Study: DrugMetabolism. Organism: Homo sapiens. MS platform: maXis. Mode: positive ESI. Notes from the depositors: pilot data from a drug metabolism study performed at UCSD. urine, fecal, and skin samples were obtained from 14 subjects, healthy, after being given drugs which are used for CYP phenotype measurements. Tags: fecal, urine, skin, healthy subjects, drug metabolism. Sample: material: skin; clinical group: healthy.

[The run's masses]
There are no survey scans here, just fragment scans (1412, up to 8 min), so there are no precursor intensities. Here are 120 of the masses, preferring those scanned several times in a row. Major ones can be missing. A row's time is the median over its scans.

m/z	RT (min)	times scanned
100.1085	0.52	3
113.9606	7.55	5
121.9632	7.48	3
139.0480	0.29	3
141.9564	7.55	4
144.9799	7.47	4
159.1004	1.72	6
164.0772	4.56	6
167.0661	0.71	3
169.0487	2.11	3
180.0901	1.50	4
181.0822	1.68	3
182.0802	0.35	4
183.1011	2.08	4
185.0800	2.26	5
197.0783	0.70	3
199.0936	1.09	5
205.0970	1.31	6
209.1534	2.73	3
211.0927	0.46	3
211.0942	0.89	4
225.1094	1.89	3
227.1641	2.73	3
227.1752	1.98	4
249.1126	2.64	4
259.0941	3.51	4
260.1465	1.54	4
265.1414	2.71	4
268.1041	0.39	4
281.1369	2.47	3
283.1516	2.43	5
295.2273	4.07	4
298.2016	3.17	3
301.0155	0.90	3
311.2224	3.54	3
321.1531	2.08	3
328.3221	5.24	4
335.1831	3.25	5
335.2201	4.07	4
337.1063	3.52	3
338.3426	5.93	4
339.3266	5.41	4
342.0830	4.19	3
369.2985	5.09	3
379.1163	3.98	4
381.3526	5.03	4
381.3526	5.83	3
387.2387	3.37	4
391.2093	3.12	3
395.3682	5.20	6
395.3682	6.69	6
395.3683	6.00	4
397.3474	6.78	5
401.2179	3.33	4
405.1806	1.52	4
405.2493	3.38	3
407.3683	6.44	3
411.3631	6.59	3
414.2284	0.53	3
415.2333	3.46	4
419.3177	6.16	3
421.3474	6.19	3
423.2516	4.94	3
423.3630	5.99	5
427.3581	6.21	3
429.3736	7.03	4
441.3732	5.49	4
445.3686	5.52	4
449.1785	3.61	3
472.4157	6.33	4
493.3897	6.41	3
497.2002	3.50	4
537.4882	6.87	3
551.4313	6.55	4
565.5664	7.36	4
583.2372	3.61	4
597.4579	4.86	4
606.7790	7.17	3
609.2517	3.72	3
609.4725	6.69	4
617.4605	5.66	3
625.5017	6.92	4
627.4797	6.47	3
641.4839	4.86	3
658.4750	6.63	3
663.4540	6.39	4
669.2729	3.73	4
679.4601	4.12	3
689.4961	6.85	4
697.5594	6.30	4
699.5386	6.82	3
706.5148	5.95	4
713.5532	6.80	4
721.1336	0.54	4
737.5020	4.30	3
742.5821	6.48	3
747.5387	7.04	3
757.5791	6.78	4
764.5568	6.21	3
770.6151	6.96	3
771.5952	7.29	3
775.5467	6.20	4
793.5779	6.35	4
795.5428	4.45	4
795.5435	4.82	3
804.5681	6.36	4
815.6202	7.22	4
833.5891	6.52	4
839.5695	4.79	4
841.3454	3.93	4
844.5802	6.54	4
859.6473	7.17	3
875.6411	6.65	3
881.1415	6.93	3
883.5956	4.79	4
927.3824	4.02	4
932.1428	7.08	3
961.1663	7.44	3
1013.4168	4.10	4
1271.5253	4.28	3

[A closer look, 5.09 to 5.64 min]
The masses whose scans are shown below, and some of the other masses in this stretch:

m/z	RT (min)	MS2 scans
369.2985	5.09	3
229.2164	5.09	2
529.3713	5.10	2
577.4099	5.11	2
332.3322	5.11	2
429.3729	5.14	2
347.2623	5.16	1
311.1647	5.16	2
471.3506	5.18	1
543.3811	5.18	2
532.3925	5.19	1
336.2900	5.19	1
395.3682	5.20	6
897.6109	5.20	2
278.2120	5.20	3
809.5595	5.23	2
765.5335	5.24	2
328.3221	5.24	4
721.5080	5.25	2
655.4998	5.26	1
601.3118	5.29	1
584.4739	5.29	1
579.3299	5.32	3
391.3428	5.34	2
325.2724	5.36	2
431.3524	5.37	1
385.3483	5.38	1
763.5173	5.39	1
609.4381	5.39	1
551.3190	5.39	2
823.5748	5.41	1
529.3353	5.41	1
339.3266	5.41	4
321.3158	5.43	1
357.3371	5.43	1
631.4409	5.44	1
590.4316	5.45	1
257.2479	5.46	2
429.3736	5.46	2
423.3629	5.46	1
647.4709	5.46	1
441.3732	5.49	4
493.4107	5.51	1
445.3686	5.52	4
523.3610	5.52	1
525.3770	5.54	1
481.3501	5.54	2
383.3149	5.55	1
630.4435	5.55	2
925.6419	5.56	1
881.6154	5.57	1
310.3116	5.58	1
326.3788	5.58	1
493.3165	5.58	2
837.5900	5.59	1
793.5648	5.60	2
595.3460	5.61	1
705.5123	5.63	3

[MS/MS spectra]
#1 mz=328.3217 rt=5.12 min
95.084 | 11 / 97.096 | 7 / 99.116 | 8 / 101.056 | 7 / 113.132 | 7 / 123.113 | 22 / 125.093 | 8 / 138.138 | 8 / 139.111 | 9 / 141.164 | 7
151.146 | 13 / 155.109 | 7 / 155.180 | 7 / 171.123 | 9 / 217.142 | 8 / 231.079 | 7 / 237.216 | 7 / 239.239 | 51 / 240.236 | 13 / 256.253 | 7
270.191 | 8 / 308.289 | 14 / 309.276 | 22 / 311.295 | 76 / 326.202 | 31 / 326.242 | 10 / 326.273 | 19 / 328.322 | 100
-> Tentative composition C20H42NO2+.

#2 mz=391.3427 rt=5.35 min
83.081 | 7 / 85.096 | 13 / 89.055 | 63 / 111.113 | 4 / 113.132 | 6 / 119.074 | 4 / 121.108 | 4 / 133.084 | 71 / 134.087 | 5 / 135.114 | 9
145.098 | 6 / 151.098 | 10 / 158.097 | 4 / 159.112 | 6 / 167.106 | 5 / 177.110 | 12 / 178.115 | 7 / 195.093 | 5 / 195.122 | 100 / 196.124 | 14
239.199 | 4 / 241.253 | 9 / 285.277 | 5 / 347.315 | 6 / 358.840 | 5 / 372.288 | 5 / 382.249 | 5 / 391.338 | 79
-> Likely formula C22H46O5 ([M+H]+, ion C22H47O5+). A better scan would help confirm this.
Assigned peaks: 113.132 C8H17+; 167.106 C10H15O2+; 195.122 C8H19O5+; 241.253 C16H33O+; 285.277 C18H37O2+; 347.315 C20H43O4+ loss of C2H4O; 391.338 C22H47O5+ (precursor)
Ranked candidates for C22H46O5 [M+H]+: 2-[2-[2-(2-tetradecoxyethoxy)ethoxy]ethoxy]ethanol, CCCCCCCCCCCCCCOCCOCCOCCOCCO: 0.31; 2-[2-[2-(2-tetradecan-6-yloxyethoxy)ethoxy]ethoxy]ethanol, CCCCCCCCC(CCCCC)OCCOCCOCCOCCO: 0.07; 2-[2-[2-(2-tetradecan-7-yloxyethoxy)ethoxy]ethoxy]ethanol, CCCCCCCC(CCCCCC)OCCOCCOCCOCCO: 0.05; 2-[2-[2-(2-tetradecan-4-yloxyethoxy)ethoxy]ethoxy]ethanol, CCCCCCCCCCC(CCC)OCCOCCOCCOCCO: 0.03; something else: 0.54

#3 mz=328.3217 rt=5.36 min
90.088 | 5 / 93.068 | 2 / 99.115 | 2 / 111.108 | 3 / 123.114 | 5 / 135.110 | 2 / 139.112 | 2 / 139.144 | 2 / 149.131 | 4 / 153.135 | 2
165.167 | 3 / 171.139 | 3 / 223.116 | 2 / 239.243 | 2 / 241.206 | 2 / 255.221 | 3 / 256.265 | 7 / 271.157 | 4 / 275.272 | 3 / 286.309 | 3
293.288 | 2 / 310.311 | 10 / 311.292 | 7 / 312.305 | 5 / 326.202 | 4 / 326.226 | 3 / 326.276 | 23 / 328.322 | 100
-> Tentative composition C20H42NO2+.

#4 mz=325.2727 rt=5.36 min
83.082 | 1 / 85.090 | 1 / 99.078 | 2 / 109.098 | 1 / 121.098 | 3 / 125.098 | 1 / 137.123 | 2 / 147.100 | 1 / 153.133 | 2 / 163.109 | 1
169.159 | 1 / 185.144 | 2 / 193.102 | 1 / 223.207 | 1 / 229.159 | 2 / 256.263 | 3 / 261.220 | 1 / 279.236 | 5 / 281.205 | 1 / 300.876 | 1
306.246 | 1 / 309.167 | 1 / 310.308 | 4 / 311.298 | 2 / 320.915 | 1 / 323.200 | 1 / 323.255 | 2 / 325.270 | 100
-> Ion formula C20H37O3+; adduct and structure open. A better scan would help confirm this.

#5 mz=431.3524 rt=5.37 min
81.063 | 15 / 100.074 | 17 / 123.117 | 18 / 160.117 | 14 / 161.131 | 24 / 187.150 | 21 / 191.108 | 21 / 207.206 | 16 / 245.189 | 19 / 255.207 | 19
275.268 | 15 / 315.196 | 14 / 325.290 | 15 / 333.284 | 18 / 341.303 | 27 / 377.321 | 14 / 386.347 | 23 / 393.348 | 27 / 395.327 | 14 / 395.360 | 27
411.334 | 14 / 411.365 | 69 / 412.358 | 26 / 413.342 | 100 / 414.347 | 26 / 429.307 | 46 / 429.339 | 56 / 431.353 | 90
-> Ion formula C28H47O3+; adduct and structure open.

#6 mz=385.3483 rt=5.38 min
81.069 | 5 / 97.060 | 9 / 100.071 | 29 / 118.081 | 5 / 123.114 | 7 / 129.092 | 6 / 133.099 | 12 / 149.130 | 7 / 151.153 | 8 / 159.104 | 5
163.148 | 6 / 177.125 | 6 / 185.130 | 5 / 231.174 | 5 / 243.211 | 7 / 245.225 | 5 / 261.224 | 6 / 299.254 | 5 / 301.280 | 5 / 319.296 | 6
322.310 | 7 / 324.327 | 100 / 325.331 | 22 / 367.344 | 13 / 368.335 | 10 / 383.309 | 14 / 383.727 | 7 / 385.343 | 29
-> Fragments with one fitting formula: 163.148 C12H19+, 129.092 C7H13O2+.

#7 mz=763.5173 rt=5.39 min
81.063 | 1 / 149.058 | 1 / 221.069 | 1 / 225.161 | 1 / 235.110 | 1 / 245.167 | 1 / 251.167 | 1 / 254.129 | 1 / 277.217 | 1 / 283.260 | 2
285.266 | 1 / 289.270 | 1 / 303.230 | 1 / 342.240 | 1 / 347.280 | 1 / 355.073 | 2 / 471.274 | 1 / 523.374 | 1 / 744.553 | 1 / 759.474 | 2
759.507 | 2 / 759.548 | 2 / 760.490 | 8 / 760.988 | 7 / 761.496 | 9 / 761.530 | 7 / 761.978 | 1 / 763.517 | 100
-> Ion formula C42H77NaO8P+; adduct and structure open. Another ion of the same compound would help confirm this.

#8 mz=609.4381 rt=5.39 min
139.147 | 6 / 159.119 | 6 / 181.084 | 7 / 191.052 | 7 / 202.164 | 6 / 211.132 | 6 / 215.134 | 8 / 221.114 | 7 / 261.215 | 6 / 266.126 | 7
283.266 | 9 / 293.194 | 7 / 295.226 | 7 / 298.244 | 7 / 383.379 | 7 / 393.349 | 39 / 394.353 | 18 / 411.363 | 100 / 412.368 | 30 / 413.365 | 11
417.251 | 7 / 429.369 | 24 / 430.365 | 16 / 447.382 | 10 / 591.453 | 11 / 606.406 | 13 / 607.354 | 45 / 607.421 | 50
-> Tentative composition C35H61O8+.

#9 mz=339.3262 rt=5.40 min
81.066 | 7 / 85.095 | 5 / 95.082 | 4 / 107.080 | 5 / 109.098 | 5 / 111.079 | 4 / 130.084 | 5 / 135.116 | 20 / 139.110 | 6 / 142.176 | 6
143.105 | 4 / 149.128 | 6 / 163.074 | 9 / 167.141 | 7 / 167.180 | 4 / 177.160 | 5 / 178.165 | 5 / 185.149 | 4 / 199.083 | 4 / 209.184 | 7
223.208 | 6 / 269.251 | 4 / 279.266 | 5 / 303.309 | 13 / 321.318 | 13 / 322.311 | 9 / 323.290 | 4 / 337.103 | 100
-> Tentative composition C22H43O2+. Some main peaks are unassigned, so the spectrum may be mixed.

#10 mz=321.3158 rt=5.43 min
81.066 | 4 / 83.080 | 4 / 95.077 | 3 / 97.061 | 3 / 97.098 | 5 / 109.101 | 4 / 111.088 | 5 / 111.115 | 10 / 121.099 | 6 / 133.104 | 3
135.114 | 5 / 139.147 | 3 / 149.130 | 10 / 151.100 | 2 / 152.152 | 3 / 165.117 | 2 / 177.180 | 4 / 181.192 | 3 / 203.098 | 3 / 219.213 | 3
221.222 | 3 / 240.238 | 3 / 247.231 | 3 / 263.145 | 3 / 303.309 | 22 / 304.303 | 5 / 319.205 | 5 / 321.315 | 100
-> Tentative composition C22H41O+.

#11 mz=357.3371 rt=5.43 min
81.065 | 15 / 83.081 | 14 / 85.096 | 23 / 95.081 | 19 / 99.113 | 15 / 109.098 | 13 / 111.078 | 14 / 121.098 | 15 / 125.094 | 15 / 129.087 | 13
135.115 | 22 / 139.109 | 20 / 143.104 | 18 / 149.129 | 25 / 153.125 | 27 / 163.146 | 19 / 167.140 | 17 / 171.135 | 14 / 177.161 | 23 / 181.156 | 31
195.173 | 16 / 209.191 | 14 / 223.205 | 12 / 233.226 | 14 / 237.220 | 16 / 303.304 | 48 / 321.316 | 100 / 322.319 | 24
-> Likely formula C22H44O3 ([M+H]+, ion C22H45O3+). Some main peaks are unassigned, so the spectrum may be mixed.

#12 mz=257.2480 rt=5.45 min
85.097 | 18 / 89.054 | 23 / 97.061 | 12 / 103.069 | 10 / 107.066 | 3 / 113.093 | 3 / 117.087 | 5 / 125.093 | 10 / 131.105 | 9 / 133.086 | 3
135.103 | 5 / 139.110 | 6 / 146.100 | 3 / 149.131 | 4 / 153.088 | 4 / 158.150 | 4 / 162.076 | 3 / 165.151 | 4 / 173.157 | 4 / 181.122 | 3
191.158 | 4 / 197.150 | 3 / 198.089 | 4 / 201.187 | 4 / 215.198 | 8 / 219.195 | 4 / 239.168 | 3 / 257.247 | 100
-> Tentative composition C16H33O2+.

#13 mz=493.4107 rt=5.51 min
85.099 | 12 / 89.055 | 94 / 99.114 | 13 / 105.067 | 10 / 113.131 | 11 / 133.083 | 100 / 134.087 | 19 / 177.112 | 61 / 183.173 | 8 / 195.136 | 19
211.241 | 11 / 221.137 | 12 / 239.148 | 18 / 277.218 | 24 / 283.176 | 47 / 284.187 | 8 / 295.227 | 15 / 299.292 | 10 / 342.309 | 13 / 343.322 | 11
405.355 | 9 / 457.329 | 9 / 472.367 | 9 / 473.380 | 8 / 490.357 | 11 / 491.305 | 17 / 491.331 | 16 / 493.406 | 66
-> Tentative composition C27H57O7+.

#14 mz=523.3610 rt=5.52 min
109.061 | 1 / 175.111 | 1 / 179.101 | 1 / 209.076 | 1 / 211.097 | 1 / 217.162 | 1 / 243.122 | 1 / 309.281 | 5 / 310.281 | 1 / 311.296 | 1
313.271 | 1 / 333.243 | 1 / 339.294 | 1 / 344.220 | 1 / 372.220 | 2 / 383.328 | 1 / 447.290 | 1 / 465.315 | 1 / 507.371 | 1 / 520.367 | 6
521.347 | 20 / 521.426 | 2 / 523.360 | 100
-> Tentative composition C28H52NaO7+. A better scan would help confirm this.

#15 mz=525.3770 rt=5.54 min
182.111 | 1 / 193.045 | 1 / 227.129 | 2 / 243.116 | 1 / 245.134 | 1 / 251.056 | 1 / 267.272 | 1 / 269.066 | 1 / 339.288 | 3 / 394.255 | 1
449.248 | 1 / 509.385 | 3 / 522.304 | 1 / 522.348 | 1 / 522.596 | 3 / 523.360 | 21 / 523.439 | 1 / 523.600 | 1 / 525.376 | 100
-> Tentative composition C28H54NaO7+. A better scan would help confirm this.

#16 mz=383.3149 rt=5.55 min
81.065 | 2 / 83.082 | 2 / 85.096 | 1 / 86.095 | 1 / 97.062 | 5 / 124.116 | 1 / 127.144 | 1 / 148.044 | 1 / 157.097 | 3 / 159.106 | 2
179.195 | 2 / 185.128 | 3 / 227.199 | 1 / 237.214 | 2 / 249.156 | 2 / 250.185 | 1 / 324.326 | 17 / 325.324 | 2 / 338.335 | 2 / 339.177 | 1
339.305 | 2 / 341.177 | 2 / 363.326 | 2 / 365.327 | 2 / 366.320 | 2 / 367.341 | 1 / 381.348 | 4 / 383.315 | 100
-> Ion formula C21H44NaO4+; adduct and structure open. Another ion of the same compound would help confirm this.

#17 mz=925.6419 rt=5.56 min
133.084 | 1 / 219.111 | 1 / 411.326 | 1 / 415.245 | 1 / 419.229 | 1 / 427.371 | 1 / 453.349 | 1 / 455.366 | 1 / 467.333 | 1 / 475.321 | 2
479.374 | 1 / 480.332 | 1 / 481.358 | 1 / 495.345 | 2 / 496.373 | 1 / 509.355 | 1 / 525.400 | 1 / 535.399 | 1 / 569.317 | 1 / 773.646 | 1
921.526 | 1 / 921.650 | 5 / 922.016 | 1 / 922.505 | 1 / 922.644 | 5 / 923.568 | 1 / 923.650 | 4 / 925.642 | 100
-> Tentative composition C46H94NaO16+. Another ion of the same compound would help confirm this.

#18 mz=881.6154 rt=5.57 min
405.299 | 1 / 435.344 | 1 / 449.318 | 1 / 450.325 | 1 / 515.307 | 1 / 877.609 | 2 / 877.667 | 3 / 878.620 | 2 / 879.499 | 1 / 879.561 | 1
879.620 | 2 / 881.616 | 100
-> Tentative composition C44H90NaO15+. Another ion of the same compound would help confirm this.

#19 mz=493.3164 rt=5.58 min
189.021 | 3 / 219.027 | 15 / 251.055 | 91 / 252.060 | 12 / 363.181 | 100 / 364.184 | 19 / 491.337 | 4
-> [M+H]+ of C28H44O7; best candidate, uncertain: Sinapic acid, CCCCC(CC)COC(=O)C(=Cc1cc(OC)c(O)c(OC)c1)C(=O)OCC(CC)CCCC.
Assigned peaks: 219.027 C11H7O5+; 251.055 C12H11O6+; 363.181 C20H27O6+
Ranked candidates for C28H44O7 [M+H]+: Sinapic acid, CCCCC(CC)COC(=O)C(=Cc1cc(OC)c(O)c(OC)c1)C(=O)OCC(CC)CCCC: 0.54; CCCCCCCCOC(=O)C(=Cc1cc(OC)c(O)c(OC)c1)C(=O)OCCCCCCCC: 0.25; something else: 0.21

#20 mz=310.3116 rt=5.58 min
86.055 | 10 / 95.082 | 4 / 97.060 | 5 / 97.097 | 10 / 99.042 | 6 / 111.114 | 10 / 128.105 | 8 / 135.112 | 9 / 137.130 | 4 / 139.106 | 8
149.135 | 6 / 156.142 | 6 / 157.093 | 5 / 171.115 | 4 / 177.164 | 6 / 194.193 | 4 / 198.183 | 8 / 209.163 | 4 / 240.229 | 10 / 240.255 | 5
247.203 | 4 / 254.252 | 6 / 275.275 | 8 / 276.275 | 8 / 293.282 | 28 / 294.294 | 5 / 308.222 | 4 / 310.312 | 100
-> Tentatively the lipid FA 20:1 amide (C20H39NO, [M+H]+).

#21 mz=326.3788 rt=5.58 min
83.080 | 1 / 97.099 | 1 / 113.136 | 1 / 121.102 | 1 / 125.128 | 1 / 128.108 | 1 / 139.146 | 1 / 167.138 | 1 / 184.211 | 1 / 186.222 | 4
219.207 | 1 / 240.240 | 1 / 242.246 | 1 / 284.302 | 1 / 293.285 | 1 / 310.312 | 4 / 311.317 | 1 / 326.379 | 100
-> [M]+ of C22H48N; a weak lead is Didecyl-dimethylammonium, CCCCCCCCCC[N+](C)(C)CCCCCCCCCC or something close to it.

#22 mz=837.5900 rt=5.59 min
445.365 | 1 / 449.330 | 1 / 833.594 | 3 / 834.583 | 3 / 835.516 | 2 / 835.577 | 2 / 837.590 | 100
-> Tentative composition C42H86NaO14+. Another ion of the same compound would help confirm this.

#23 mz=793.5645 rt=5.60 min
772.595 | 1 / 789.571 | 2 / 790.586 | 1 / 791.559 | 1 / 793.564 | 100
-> Tentative composition C40H82NaO13+. Another ion of the same compound would help confirm this.

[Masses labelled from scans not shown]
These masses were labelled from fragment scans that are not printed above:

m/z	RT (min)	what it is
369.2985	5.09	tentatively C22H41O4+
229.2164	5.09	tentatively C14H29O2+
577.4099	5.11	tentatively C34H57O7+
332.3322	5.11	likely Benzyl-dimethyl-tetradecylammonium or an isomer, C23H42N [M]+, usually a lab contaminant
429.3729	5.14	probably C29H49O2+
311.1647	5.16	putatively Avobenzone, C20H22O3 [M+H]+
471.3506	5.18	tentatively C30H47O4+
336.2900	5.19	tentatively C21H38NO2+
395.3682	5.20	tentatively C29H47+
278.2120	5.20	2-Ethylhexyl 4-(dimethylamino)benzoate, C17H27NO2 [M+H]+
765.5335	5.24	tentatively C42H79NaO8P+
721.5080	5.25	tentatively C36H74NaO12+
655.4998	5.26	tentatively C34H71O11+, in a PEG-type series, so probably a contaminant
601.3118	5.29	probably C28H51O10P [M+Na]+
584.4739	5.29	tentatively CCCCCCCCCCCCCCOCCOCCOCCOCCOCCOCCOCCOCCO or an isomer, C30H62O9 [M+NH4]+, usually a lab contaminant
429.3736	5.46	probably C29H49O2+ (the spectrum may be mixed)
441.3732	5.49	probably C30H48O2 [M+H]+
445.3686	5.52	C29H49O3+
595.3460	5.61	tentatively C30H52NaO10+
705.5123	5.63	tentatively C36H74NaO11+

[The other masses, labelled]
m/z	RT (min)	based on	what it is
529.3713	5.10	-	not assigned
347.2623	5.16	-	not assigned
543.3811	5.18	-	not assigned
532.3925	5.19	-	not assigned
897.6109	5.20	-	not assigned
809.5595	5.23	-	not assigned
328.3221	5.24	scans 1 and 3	tentatively C20H42NO2+
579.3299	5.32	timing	probably [M+H]+ of the molecule that gives 601.3118 (C28H51O10P)
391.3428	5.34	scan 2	probably C22H46O5 [M+H]+
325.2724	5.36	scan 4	probably C20H37O3+
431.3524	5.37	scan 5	probably C28H47O3+
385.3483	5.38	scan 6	not assigned
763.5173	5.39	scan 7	probably C42H77NaO8P+, in a PEG-type series, so probably a contaminant
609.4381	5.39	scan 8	tentatively C35H61O8+
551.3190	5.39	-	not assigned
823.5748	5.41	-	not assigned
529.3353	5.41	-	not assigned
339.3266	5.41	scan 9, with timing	probably [M+H-H2O]+ of the molecule that gives 357.3371 (C22H44O3)
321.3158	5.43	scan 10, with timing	probably [M+H-2H2O]+ of the molecule that gives 357.3371 (C22H44O3)
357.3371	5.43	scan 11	probably C22H44O3 [M+H]+ (the spectrum may be mixed)
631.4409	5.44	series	probably an ethoxylated polymer, one of a series with steps of C2H4O
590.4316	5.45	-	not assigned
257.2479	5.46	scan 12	tentatively C16H33O2+
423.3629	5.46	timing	probably [M+H-H2O]+ of the molecule that gives 441.3732 (C30H48O2)
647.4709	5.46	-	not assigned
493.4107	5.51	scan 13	tentatively C27H57O7+
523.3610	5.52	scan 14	tentatively C28H52NaO7+
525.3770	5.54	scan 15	tentatively C28H54NaO7+
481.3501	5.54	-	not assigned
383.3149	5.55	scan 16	probably C21H44NaO4+
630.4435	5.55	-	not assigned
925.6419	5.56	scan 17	tentatively C46H94NaO16+
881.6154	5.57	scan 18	tentatively C44H90NaO15+
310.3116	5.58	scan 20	tentatively FA 20:1 amide, C20H39NO [M+H]+
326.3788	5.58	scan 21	tentatively Didecyl-dimethylammonium or an isomer, C22H48N [M]+, usually a lab contaminant
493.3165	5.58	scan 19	tentatively Sinapic acid, C28H44O7 [M+H]+, usually a lab contaminant
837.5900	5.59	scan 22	tentatively C42H86NaO14+
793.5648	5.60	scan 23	tentatively C40H82NaO13+

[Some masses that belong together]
- At 5.29 min, 2 masses probably come from one molecule, C28H51O10P: 601.3118 [M+Na]+ and 579.3299 [M+H]+.
- At 5.43 min, 3 masses probably come from one molecule, C22H44O3: 357.3371 [M+H]+, 339.3266 [M+H-H2O]+ and 321.3158 [M+H-2H2O]+.
- At 5.49 min, 2 masses probably come from one molecule, C30H48O2: 441.3732 [M+H]+ and 423.3629 [M+H-H2O]+.